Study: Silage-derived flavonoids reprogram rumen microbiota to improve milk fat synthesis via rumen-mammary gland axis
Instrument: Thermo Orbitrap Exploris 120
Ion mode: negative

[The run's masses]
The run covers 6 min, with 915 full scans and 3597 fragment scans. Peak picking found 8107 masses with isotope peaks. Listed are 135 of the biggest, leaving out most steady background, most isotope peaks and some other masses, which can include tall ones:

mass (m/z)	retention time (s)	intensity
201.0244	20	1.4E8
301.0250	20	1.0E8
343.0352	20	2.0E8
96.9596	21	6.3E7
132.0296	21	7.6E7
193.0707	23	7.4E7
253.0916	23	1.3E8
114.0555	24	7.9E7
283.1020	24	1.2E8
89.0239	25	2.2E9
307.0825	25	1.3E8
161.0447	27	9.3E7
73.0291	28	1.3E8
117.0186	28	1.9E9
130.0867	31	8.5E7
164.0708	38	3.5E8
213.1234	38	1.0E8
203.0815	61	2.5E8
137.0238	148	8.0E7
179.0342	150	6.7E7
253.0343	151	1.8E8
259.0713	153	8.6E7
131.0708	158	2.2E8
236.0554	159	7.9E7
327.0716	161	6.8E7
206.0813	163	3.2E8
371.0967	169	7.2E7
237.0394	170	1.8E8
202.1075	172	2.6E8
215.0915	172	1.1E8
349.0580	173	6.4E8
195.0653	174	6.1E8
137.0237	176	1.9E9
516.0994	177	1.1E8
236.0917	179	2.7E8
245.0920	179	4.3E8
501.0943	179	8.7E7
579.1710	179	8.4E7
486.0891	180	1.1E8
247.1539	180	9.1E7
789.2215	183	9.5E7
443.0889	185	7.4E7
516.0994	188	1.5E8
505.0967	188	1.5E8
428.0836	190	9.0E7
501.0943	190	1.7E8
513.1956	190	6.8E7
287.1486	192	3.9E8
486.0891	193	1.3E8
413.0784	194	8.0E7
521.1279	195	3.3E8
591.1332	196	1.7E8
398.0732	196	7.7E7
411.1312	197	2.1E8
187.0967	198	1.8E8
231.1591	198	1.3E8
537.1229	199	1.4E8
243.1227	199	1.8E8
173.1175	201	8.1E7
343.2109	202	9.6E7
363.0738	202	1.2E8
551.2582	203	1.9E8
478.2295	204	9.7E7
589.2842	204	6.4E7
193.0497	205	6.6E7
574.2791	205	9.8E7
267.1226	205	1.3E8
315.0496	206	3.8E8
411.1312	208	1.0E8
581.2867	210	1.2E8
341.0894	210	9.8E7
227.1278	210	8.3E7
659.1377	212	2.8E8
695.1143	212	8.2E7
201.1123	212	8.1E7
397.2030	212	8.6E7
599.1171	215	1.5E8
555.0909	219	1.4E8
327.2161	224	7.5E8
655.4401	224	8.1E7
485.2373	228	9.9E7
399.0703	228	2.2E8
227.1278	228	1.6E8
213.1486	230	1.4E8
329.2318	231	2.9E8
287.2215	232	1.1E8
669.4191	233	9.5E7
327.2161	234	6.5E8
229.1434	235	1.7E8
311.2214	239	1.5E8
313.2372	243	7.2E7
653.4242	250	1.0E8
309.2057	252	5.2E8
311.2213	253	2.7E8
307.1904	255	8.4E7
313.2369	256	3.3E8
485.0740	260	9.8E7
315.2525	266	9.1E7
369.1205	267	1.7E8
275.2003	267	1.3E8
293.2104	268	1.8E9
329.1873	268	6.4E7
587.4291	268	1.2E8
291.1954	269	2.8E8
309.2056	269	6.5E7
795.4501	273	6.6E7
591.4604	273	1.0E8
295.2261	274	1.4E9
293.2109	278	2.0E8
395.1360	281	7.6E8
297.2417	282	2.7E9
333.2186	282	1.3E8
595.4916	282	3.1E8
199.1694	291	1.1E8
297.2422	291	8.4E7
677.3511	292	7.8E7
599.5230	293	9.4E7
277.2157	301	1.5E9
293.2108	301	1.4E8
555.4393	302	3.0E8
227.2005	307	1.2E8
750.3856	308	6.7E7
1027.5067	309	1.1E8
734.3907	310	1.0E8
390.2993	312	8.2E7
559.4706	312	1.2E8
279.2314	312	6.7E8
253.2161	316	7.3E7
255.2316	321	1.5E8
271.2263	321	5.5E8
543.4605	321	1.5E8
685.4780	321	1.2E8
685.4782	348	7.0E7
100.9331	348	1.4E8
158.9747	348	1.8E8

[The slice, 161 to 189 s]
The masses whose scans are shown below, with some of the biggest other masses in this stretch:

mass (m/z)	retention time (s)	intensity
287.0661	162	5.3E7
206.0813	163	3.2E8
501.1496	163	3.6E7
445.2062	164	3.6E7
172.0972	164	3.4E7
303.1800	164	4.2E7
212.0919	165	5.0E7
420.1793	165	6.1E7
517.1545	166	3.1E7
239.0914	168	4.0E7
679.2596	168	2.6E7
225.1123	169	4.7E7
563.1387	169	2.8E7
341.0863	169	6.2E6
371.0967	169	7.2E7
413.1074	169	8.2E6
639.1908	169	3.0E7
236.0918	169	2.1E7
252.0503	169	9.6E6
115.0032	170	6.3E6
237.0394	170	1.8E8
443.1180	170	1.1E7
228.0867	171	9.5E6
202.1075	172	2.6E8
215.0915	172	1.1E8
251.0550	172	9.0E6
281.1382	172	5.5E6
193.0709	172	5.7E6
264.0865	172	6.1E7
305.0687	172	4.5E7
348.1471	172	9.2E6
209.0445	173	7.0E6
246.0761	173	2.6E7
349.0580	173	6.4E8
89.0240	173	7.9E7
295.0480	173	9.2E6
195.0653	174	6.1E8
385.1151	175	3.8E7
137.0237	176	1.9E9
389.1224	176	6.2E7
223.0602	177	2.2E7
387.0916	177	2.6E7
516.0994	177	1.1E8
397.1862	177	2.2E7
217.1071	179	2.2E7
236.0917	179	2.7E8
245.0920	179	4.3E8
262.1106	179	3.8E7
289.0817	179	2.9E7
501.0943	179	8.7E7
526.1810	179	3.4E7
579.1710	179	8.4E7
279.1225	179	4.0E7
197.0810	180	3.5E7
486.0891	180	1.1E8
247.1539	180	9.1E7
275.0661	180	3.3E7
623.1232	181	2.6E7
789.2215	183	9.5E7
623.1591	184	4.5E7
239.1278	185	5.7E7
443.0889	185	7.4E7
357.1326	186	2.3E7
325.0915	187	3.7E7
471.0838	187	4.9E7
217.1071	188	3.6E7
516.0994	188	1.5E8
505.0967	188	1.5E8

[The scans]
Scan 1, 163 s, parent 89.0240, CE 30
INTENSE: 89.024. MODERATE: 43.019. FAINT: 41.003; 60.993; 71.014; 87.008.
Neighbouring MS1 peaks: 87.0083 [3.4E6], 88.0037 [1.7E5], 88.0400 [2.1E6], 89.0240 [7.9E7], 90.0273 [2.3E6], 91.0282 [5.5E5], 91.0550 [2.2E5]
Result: Composition C3H5O3-; not identified further. (p = 1.00).
Annotated peaks:
  41.003 = C2HO- (loss of CH4O2)
  43.019 = C2H3O- (loss of CH2O2)
  71.014 = C3H3O2- (loss of H2O)
  89.024 = C3H5O3- (precursor)

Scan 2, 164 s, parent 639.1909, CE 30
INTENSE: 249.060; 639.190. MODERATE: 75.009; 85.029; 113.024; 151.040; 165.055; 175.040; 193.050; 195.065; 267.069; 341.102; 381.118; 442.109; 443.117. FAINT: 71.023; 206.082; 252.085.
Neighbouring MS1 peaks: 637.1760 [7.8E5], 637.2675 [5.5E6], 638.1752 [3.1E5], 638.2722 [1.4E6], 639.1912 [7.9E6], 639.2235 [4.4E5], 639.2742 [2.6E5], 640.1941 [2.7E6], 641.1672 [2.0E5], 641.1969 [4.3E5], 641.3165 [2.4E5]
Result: Likely formula C29H36O16 ([M-H]-, ion C29H35O16-). (p = 0.98).
Annotated peaks:
  75.009 = C2H3O3-
  85.029 = C4H5O2-
  113.024 = C5H5O3-
  151.040 = C8H7O3-
  165.055 = C9H9O3-
  175.040 = C10H7O3-
  193.050 = C10H9O4-
  195.065 = C10H11O4-
  249.060 = C9H13O8-
  341.102 = C19H17O6-
  381.118 = C18H21O9-
  442.109 = C19H22O12-•
  443.117 = C19H23O12-
  639.190 = C29H35O16- (precursor)
Structure candidates for C29H36O16 [M-H]-, most likely first:
  COc1cc(C(O)C(CO)Oc2ccc(C=CC(=O)OCC(O)COC3OC(C(=O)O)C(O)C(O)C3O)cc2OC)ccc1O, p=43%
  other, p=57%

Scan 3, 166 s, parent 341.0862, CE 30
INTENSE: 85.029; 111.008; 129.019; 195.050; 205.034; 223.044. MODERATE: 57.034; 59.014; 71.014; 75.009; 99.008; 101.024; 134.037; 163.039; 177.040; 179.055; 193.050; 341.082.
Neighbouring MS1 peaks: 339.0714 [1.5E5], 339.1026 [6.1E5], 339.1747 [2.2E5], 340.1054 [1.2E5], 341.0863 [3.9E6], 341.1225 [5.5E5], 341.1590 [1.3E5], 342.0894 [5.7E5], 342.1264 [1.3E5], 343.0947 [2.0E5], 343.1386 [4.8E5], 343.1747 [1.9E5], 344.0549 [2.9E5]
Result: Likely formula C15H18O9 ([M-H]-, ion C15H17O9-). (p = 0.96).
Annotated peaks:
  57.034 = C3H5O-
  59.014 = C2H3O2-
  71.014 = C3H3O2-
  75.009 = C2H3O3-
  85.029 = C4H5O2-
  99.008 = C4H3O3-
  101.024 = C4H5O3-
  111.008 = C5H3O3-
  129.019 = C5H5O4-
  163.039 = C9H7O3-
  177.040 = C6H9O6-
  179.055 = C6H11O6-
  193.050 = C10H9O4-
  195.050 = C6H11O7-
  205.034 = C7H9O7-
  223.044 = C7H11O8-

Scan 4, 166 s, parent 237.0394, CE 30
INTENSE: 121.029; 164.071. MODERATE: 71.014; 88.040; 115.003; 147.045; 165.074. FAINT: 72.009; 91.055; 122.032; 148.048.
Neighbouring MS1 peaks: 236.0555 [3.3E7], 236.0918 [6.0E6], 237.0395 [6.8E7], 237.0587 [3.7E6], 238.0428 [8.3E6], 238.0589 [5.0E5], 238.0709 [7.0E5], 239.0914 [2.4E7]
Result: Tentatively 2-(benzoyloxy)butanedioic acid, O=C(O)CC(OC(=O)c1ccccc1)C(=O)O (C11H10O6, [M-H]-). (p = 0.66). Likely class: Benzene and substituted derivatives.
Annotated peaks:
  71.014 = C3H3O2-
  115.003 = C4H3O4-
  121.029 = C7H5O2-
  147.045 = C9H7O2- (loss of C2H2O4)
Structure candidates for C11H10O6 [M-H]-, most likely first:
  2-(benzoyloxy)butanedioic acid, O=C(O)CC(OC(=O)c1ccccc1)C(=O)O, p=66%
  other, p=34%

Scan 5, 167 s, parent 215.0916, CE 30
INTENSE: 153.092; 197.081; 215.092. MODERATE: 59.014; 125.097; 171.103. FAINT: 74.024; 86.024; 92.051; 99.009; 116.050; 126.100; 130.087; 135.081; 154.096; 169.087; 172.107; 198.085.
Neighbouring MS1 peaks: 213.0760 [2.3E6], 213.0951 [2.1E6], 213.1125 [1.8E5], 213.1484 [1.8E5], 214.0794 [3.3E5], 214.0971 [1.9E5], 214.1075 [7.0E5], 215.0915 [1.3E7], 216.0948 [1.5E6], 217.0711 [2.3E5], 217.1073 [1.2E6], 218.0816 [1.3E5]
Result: Composition C10H15O5-; not identified further. (p = 1.00).
Annotated peaks:
  59.014 = C2H3O2-
  125.097 = C8H13O- (loss of C2H2O4)
  153.092 = C9H13O2- (loss of CH2O3)
  169.087 = C9H13O3- (loss of CH2O2)
  171.103 = C9H15O3- (loss of CO2)
  197.081 = C10H13O4- (loss of H2O)
  215.092 = C10H15O5- (precursor)

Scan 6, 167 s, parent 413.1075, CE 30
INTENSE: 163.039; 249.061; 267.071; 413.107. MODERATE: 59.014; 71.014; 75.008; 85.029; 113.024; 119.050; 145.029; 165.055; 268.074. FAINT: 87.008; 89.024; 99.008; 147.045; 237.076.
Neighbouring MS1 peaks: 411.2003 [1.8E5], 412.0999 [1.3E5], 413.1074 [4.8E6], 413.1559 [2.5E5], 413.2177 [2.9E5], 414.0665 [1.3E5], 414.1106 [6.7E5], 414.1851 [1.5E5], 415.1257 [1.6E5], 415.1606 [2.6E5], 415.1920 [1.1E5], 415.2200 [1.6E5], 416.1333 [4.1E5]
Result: Composition C18H21O11-; not identified further. (p = 1.00).
Annotated peaks:
  59.014 = C2H3O2-
  71.014 = C3H3O2-
  75.008 = C2H3O3-
  85.029 = C4H5O2-
  99.008 = C4H3O3-
  113.024 = C5H5O3-
  119.050 = C8H7O-
  145.029 = C9H5O2-
  163.039 = C9H7O3-
  165.055 = C9H9O3-
  249.061 = C9H13O8-
  267.071 = C9H15O9-
  413.107 = C18H21O11- (precursor)

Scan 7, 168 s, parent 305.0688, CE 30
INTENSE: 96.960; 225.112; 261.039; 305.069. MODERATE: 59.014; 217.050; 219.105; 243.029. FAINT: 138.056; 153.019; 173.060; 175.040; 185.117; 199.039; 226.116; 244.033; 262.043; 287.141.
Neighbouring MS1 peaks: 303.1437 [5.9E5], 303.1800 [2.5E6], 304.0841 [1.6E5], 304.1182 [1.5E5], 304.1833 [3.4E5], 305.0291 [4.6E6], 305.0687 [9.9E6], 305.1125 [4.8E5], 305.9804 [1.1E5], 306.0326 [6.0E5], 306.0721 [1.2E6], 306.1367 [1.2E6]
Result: Likely formula C12H18O7S ([M-H]-, ion C12H17O7S-). This scan alone may not settle the call. (p = 0.87).
Annotated peaks:
  59.014 = C2H3O2-
  96.960 = HO4S-
  199.039 = C12H7O3-
  217.050 = C12H9O4-
  225.112 = C12H17O4- (loss of SO3)
  305.069 = C12H17O7S- (precursor)

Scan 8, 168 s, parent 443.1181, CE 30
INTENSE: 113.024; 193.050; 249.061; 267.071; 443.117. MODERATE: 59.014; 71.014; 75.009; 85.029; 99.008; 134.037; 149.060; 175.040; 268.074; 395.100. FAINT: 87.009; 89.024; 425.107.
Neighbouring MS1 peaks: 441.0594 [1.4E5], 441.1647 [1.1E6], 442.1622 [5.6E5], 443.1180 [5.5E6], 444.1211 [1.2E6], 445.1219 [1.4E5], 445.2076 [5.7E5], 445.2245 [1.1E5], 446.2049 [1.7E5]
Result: Comes out with scan 2, which has this ion among its fragments, so it may be a piece broken off in the ion source. From this scan alone: Composition C19H23O12-; not identified further. (p = 1.00). Likely class: Organooxygen compounds.
Annotated peaks:
  59.014 = C2H3O2-
  71.014 = C3H3O2-
  75.009 = C2H3O3-
  85.029 = C4H5O2-
  87.009 = C3H3O3-
  89.024 = C3H5O3-
  99.008 = C4H3O3-
  113.024 = C5H5O3-
  134.037 = C8H6O2-•
  149.060 = C9H9O2-
  175.040 = C10H7O3-
  193.050 = C10H9O4-
  249.061 = C9H13O8-
  267.071 = C9H15O9-
  443.117 = C19H23O12- (precursor)

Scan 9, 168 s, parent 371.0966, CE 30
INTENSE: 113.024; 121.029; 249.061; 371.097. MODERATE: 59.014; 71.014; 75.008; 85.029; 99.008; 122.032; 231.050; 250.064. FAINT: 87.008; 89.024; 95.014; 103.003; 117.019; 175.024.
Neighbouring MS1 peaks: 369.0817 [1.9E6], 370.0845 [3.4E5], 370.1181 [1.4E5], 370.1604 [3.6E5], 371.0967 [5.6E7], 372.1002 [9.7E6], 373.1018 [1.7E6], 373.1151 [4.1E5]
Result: Level 2: 6-(3-benzoyloxy-2-hydroxypropoxy)-3,4,5-trihydroxyoxane-2-carboxylic acid | C16H20O10 | [M-H]- | O=C(OCC(O)COC1OC(C(=O)O)C(O)C(O)C1O)c1ccccc1 No standard was run, so an isomer is possible. Compound class: Organooxygen compounds.
Annotated peaks:
  59.014 = C2H3O2-
  71.014 = C3H3O2-
  75.008 = C2H3O3-
  85.029 = C4H5O2-
  87.008 = C3H3O3-
  89.024 = C3H5O3-
  95.014 = C5H3O2-
  99.008 = C4H3O3-
  103.003 = C3H3O4-
  113.024 = C5H5O3-
  117.019 = C4H5O4-
  121.029 = C7H5O2-
  175.024 = C6H7O6-
  231.050 = C9H11O7-
  249.061 = C9H13O8-
  371.097 = C16H19O10- (precursor)

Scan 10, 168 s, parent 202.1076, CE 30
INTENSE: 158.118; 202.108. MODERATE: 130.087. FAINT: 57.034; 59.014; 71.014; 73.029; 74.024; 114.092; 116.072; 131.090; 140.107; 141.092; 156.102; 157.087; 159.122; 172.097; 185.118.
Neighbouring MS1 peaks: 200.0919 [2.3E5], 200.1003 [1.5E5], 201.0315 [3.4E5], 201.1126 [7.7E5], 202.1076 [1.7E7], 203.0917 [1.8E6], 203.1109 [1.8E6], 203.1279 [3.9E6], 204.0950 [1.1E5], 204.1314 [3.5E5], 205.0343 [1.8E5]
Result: Composition C9H16NO4-; not identified further. (p = 1.00). Likely class: Carboxylic acids and derivatives.
Annotated peaks:
  57.034 = C3H5O-
  59.014 = C2H3O2-
  73.029 = C3H5O2-
  74.024 = C2H4NO2-
  114.092 = C6H12NO- (loss of C3H4O3)
  130.087 = C6H12NO2- (loss of C3H4O2)
  140.107 = C8H14NO- (loss of CH2O3)
  141.092 = C8H13O2- (loss of CH3NO2)
  156.102 = C8H14NO2- (loss of CH2O2)
  157.087 = C8H13O3- (loss of CH3NO)
  158.118 = C8H16NO2- (loss of CO2)
  172.097 = C8H14NO3- (loss of CH2O)
  202.108 = C9H16NO4- (precursor)

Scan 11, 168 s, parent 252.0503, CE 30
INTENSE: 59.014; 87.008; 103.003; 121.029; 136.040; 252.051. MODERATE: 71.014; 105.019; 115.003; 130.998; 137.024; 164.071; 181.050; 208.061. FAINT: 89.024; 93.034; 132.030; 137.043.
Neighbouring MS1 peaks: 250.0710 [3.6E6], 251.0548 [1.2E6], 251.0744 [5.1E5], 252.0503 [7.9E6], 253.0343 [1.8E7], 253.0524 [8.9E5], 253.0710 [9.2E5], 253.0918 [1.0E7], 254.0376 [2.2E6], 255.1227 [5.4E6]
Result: Likely formula C11H11NO6 ([M-H]-, ion C11H10NO6-). (p = 0.99).
Annotated peaks:
  59.014 = C2H3O2-
  71.014 = C3H3O2-
  87.008 = C3H3O3-
  103.003 = C3H3O4-
  105.019 = C3H5O4-
  115.003 = C4H3O4-
  121.029 = C7H5O2-
  130.998 = C4H3O5-
  136.040 = C7H6NO2-
  137.024 = C7H5O3-
  164.071 = C9H10NO2- (loss of C2O4)
  181.050 = C9H9O4- (loss of C2HNO2)
  208.061 = C10H10NO4- (loss of CO2)
  252.051 = C11H10NO6- (precursor)
Structure candidates for C11H11NO6 [M-H]-, most likely first:
  N-Salicyloylaspartic acid, O=C(O)CC(NC(=O)c1ccccc1O)C(=O)O, p=14%
  other, p=86%

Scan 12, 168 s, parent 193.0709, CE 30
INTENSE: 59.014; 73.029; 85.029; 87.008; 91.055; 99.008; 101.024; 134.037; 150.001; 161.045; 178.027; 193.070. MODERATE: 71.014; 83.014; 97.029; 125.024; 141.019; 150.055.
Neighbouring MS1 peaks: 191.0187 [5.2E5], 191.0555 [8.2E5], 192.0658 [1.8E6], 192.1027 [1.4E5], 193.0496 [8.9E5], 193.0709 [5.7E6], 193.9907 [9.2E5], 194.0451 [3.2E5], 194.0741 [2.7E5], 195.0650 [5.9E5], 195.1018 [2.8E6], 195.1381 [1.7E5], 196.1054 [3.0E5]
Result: Likely Quebrachitol, COC1C(O)C(O)C(O)C(O)C1O or a close isomer (C7H14O6, [M-H]-). (p = 0.76). Likely class: Organooxygen compounds.
Annotated peaks:
  59.014 = C2H3O2-
  71.014 = C3H3O2-
  73.029 = C3H5O2-
  83.014 = C4H3O2-
  85.029 = C4H5O2-
  87.008 = C3H3O3-
  97.029 = C5H5O2-
  99.008 = C4H3O3-
  101.024 = C4H5O3- (loss of C3H8O3)
  125.024 = C6H5O3-
  141.019 = C6H5O4-
  161.045 = C6H9O5- (loss of CH4O)
  193.070 = C7H13O6- (precursor)

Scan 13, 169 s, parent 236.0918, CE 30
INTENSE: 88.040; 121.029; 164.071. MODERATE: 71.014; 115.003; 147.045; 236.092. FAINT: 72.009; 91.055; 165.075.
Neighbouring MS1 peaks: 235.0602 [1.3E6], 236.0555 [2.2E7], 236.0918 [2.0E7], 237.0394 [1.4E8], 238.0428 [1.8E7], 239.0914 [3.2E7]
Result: Tentatively N-lactoyl-phenylalanine, CC(O)C(=O)NC(Cc1ccccc1)C(=O)O or a related isomer (C12H15NO4, [M-H]-). (p = 0.60) Likely class: Carboxylic acids and derivatives. The spectrum may be mixed.
Annotated peaks:
  71.014 = C3H3O2-
  88.040 = C3H6NO2-
  115.003 = C4H3O4-
  121.029 = C7H5O2-
  147.045 = C9H7O2- (loss of C3H7NO2)
  164.071 = C9H10NO2- (loss of C3H4O2)
  236.092 = C12H14NO4- (precursor)
Structure candidates for C12H15NO4 [M-H]-, most likely first:
  N-lactoyl-phenylalanine, CC(O)C(=O)NC(Cc1ccccc1)C(=O)O, p=9%
  1-carboxyethylphenylalanine, CC(NC(Cc1ccccc1)C(=O)O)C(=O)O, p=6%
  other, p=85%

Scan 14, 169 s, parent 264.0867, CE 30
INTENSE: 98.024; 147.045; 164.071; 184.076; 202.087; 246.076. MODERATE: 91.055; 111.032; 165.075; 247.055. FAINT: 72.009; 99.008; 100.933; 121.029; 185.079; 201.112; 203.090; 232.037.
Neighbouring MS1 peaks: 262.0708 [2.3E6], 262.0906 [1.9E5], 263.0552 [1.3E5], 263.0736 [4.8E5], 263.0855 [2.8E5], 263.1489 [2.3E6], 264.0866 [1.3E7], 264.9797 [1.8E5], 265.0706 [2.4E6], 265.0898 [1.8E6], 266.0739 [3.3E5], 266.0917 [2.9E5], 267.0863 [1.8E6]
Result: Tentatively N-succinyl-phenylalanine, O=C(O)CCC(=O)NC(Cc1ccccc1)C(=O)O (C13H15NO5, [M-H]-). (p = 0.68). Likely class: Carboxylic acids and derivatives.
Annotated peaks:
  91.055 = C7H7-
  98.024 = C4H4NO2-
  111.032 = C5H5NO2-•
  147.045 = C9H7O2-
  164.071 = C9H10NO2-
  184.076 = C12H10NO- (loss of CH4O4)
  202.087 = C12H12NO2- (loss of CH2O3)
  246.076 = C13H12NO4- (loss of H2O)
Structure candidates for C13H15NO5 [M-H]-, most likely first:
  N-succinyl-phenylalanine, O=C(O)CCC(=O)NC(Cc1ccccc1)C(=O)O, p=68%
  other, p=32%

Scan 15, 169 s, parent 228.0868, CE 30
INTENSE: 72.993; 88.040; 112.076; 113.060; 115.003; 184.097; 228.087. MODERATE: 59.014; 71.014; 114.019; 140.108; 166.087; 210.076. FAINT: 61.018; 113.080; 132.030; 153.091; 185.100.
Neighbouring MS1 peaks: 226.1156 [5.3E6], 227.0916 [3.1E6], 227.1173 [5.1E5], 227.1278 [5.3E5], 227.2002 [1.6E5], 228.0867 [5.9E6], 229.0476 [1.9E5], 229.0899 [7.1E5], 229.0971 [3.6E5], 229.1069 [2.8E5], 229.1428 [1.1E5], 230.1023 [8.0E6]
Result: Composition C10H14NO5-; not identified further. (p = 1.00). Likely class: Carboxylic acids and derivatives.
Annotated peaks:
  59.014 = C2H3O2-
  71.014 = C3H3O2-
  72.993 = C2HO3-
  88.040 = C3H6NO2-
  112.076 = C6H10NO-
  113.060 = C6H9O2-
  114.019 = C4H4NO3-
  115.003 = C4H3O4-
  140.108 = C8H14NO- (loss of C2O4)
  153.091 = C9H13O2- (loss of CHNO3)
  166.087 = C9H12NO2- (loss of CH2O3)
  184.097 = C9H14NO3- (loss of CO2)
  210.076 = C10H12NO4- (loss of H2O)
  228.087 = C10H14NO5- (precursor)

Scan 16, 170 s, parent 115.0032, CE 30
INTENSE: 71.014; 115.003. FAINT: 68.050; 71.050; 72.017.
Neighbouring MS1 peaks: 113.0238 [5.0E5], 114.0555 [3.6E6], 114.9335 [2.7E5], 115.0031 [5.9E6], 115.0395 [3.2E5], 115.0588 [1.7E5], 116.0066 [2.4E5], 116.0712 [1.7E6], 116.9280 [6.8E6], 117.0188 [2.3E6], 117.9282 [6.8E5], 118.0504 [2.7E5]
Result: Elutes with scan 4, which has this ion among its fragments, so it may be a piece broken off in the ion source. From this scan alone: [M-H]- of C4H4O4, probably Fumaric acid, O=C(O)C=CC(=O)O. (p = 0.81).
Annotated peaks:
  71.014 = C3H3O2- (loss of CO2)
  115.003 = C4H3O4- (precursor)
Structure candidates for C4H4O4 [M-H]-, most likely first:
  Fumaric acid, O=C(O)C=CC(=O)O, p=81%
  other, p=19%

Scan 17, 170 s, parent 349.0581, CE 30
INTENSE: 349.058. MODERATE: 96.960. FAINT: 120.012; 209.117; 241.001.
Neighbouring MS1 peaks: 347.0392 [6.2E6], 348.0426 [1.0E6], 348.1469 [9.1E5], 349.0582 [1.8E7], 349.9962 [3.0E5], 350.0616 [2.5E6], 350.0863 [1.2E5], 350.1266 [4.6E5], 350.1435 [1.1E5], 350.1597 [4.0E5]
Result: Ion formula probably C13H17O9S-. (p = 0.54).
Annotated peaks:
  96.960 = HO4S-
  241.001 = C6H9O8S-
  349.058 = C13H17O9S- (precursor)

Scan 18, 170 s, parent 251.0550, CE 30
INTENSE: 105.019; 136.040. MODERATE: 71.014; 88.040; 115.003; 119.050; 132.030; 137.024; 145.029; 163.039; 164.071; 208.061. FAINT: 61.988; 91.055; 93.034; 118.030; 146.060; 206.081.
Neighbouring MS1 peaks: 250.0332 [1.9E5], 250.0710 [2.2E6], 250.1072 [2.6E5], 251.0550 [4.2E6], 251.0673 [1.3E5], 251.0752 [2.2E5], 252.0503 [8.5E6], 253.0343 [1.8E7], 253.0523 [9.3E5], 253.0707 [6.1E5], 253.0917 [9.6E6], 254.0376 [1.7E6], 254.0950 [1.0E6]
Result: Composition C12H11O6-; not identified further. Much of the strong signal is not assigned to this ion.

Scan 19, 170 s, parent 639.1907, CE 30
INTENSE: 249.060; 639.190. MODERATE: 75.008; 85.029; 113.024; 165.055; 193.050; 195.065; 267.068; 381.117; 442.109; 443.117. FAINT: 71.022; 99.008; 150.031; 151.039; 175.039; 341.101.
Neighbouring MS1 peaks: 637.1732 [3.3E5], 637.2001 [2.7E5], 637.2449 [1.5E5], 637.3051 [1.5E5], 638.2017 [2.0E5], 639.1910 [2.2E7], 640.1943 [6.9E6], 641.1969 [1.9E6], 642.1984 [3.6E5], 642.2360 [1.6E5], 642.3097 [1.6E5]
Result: Likely formula C29H36O16 ([M-H]-, ion C29H35O16-). (p = 0.99).
Annotated peaks:
  75.008 = C2H3O3-
  85.029 = C4H5O2-
  99.008 = C4H3O3-
  113.024 = C5H5O3-
  150.031 = C8H6O3-•
  151.039 = C8H7O3-
  165.055 = C9H9O3-
  175.039 = C10H7O3-
  193.050 = C10H9O4-
  195.065 = C10H11O4-
  249.060 = C9H13O8-
  341.101 = C19H17O6-
  381.117 = C18H21O9-
  442.109 = C19H22O12-•
  443.117 = C19H23O12-
  639.190 = C29H35O16- (precursor)
Structure candidates for C29H36O16 [M-H]-, most likely first:
  COc1cc(C(O)C(CO)Oc2ccc(C=CC(=O)OCC(O)COC3OC(C(=O)O)C(O)C(O)C3O)cc2OC)ccc1O, p=43%
  other, p=57%

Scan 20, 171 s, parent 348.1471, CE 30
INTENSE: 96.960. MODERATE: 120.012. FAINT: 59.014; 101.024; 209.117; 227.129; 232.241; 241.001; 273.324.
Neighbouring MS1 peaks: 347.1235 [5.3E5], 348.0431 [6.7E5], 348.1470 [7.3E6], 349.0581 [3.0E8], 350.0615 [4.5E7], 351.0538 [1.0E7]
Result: Likely formula C15H27NO6S ([M-H]-, ion C15H26NO6S-). (p = 0.93). Likely class: Carboxylic acids and derivatives.
Annotated peaks:
  96.960 = HO4S-
  120.012 = C3H6NO2S-

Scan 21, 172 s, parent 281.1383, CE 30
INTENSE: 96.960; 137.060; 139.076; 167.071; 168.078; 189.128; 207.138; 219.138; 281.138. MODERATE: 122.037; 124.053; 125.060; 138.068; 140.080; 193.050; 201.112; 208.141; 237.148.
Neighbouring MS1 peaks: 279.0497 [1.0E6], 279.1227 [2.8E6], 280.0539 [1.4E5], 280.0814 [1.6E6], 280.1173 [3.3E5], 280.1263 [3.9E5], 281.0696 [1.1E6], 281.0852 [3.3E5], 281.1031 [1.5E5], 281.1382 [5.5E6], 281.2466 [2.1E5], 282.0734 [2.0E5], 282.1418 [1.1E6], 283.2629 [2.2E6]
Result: Likely formula C15H22O5 ([M-H]-, ion C15H21O5-). (p = 1.00).
Annotated peaks:
  122.037 = C7H6O2-•
  125.060 = C7H9O2-
  137.060 = C8H9O2-
  139.076 = C8H11O2-
  167.071 = C9H11O3-
  168.078 = C9H12O3-•
  189.128 = C13H17O- (loss of C2H4O4)
  193.050 = C10H9O4- (loss of C5H12O)
  201.112 = C10H17O4- (loss of C5H4O)
  207.138 = C13H19O2- (loss of C2H2O3)
  219.138 = C14H19O2- (loss of CH2O3)
  237.148 = C14H21O3- (loss of CO2)
  281.138 = C15H21O5- (precursor)
Structure candidates for C15H22O5 [M-H]-, most likely first:
  CC(C=CC1(O)C2(C)COC1(C)CC(O)C2)=CC(=O)O, p=31%
  other, p=69%

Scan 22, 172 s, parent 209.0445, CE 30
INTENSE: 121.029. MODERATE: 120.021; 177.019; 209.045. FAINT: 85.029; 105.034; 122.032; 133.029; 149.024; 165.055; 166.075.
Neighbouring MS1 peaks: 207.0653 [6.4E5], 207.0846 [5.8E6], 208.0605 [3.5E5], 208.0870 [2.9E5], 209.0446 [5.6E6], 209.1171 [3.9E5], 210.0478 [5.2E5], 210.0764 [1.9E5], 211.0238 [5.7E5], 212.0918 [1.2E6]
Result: Composition C10H9O5-; not identified further. (p = 1.00). Likely class: Benzene and substituted derivatives.
Annotated peaks:
  121.029 = C7H5O2- (loss of C3H4O3)
  177.019 = C9H5O4- (loss of CH4O)
  209.045 = C10H9O5- (precursor)

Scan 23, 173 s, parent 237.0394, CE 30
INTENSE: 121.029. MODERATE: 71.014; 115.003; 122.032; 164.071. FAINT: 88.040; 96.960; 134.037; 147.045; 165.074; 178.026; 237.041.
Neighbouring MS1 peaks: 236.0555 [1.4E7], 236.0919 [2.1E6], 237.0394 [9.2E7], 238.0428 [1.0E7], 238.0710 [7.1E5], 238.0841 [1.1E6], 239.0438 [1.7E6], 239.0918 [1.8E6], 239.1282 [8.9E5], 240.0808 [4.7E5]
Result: Tentatively 2-(benzoyloxy)butanedioic acid, O=C(O)CC(OC(=O)c1ccccc1)C(=O)O (C11H10O6, [M-H]-). (p = 0.68). Likely class: Benzene and substituted derivatives.
Annotated peaks:
  71.014 = C3H3O2-
  115.003 = C4H3O4-
  121.029 = C7H5O2-
  237.041 = C11H9O6- (precursor)
Structure candidates for C11H10O6 [M-H]-, most likely first:
  2-(benzoyloxy)butanedioic acid, O=C(O)CC(OC(=O)c1ccccc1)C(=O)O, p=68%
  other, p=32%

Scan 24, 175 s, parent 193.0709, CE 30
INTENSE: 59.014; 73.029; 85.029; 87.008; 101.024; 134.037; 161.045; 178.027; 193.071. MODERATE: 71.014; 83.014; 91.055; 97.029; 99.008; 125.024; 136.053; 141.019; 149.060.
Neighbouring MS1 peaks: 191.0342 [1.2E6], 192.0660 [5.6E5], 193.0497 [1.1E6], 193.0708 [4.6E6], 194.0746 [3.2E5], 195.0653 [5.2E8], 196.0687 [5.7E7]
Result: Likely Quebrachitol, COC1C(O)C(O)C(O)C(O)C1O or a close isomer (C7H14O6, [M-H]-). (p = 0.76). Likely class: Organooxygen compounds.
Annotated peaks:
  59.014 = C2H3O2-
  71.014 = C3H3O2-
  73.029 = C3H5O2-
  83.014 = C4H3O2-
  85.029 = C4H5O2-
  87.008 = C3H3O3-
  97.029 = C5H5O2-
  99.008 = C4H3O3-
  101.024 = C4H5O3- (loss of C3H8O3)
  125.024 = C6H5O3-
  141.019 = C6H5O4-
  161.045 = C6H9O5- (loss of CH4O)
  193.071 = C7H13O6- (precursor)

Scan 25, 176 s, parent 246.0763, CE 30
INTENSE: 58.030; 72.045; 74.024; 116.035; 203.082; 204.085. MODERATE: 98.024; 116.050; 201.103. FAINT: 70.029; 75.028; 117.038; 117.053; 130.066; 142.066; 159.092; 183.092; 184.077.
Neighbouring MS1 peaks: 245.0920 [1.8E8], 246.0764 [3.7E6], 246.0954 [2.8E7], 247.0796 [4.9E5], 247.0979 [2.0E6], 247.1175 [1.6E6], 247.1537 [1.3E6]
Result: Elutes with scan 14, and the two masses fit one molecule, C13H15NO5, as [M-H]- there and [M-H-H2O]- here. That would make the ion C13H12NO4-.
Annotated peaks:
  58.030 = C2H4NO-
  72.045 = C3H6NO-
  74.024 = C2H4NO2-
  98.024 = C4H4NO2-
  116.035 = C4H6NO3-
  116.050 = C8H6N-

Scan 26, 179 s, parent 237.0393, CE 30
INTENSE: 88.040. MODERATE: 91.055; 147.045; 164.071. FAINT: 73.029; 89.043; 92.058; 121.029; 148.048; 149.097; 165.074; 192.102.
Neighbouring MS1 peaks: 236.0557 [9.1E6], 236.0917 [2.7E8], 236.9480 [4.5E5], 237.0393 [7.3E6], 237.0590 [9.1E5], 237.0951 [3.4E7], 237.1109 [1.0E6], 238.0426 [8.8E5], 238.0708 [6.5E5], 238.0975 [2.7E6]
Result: Ion formula probably C11H9O6-. Much of the strong signal is not assigned to this ion. The spectrum may be mixed.

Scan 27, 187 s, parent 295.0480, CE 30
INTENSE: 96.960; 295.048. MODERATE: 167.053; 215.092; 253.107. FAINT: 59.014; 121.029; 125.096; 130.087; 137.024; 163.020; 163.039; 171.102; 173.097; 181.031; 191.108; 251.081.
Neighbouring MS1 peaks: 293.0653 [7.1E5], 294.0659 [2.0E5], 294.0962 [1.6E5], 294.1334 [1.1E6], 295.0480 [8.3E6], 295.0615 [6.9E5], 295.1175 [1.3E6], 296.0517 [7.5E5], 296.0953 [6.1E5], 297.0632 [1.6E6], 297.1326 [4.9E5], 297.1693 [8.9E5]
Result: Likely formula C10H16O8S ([M-H]-, ion C10H15O8S-). (p = 0.98).
Annotated peaks:
  96.960 = HO4S-
  171.102 = C9H15O3-
  215.092 = C10H15O5- (loss of SO3)
  295.048 = C10H15O8S- (precursor)

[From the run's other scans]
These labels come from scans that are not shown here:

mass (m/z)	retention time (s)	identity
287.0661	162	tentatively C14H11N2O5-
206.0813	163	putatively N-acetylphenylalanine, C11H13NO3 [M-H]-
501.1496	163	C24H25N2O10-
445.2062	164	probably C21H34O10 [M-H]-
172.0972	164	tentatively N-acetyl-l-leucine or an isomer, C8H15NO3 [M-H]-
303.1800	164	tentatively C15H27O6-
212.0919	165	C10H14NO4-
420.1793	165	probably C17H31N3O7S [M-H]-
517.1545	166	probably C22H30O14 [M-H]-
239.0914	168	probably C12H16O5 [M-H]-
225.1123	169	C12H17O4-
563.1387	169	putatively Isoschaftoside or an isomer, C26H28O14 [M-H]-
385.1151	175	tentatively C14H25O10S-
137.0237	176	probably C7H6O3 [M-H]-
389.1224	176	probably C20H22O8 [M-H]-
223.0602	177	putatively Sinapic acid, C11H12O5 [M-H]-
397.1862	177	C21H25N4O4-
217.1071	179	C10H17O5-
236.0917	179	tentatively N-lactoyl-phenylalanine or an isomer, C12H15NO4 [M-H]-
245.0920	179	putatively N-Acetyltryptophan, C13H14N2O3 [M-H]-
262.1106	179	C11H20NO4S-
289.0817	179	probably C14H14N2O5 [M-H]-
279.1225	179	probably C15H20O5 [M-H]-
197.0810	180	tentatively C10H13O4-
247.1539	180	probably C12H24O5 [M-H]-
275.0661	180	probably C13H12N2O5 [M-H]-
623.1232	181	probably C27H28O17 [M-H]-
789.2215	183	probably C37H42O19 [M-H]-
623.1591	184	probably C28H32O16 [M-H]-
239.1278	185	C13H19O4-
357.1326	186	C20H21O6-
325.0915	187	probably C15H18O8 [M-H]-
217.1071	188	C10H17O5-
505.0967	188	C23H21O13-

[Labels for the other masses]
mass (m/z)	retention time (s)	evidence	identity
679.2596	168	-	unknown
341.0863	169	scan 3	probably C15H18O9 [M-H]-
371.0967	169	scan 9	putatively 6-(3-benzoyloxy-2-hydroxypropoxy)-3,4,5-trihydroxyoxane-2-carboxylic acid or an isomer, C16H20O10 [M-H]-
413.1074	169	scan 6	C18H21O11-
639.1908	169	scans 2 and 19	probably C29H36O16 [M-H]-
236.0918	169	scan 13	tentatively N-lactoyl-phenylalanine or an isomer, C12H15NO4 [M-H]- (the spectrum may be mixed)
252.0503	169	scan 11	probably C11H11NO6 [M-H]-
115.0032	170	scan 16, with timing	likely Fumaric acid, C4H4O4 [M-H]-, though it may just be an in-source fragment of the molecule that gives 237.0394 (tentatively 2-(benzoyloxy)butanedioic acid)
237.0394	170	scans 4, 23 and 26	tentatively 2-(benzoyloxy)butanedioic acid, C11H10O6 [M-H]-
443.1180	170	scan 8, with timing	C19H23O12-, probably an in-source fragment of the molecule that gives 639.1908 (C29H36O16)
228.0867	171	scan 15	C10H14NO5-
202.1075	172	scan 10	C9H16NO4-
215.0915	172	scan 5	C10H15O5-
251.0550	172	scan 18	probably C12H11O6- (the spectrum may be mixed)
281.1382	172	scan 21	probably C15H22O5 [M-H]-
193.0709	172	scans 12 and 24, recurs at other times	likely Quebrachitol or an isomer, C7H14O6 [M-H]- (perhaps background, or a peak's tail)
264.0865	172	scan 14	tentatively N-succinyl-phenylalanine, C13H15NO5 [M-H]-
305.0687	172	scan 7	probably C12H18O7S [M-H]-
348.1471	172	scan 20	probably C15H27NO6S [M-H]-
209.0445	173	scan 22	C10H9O5-
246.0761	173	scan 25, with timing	probably [M-H-H2O]- of the molecule that gives 264.0865 (tentatively N-succinyl-phenylalanine)
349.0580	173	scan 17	tentatively C13H17O9S-
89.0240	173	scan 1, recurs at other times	C3H5O3- (perhaps background, or a peak's tail)
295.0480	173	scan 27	probably C10H16O8S [M-H]-
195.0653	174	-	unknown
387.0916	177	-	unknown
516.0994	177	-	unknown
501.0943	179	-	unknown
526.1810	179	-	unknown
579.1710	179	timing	probably [2M-H]- of the molecule that gives 289.0817 (C14H14N2O5)
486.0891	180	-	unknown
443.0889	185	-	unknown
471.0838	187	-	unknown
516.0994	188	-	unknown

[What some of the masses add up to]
- At 169 s, 2 masses probably come from one molecule, C29H36O16: 639.1908 [M-H]- and 443.1180 fragment.
- At 172 s, 2 masses probably come from one molecule, tentatively N-succinyl-phenylalanine (C13H15NO5): 264.0865 [M-H]- and 246.0761 [M-H-H2O]-.
- At 179 s, 2 masses probably come from one molecule, C14H14N2O5: 289.0817 [M-H]- and 579.1710 [2M-H]-.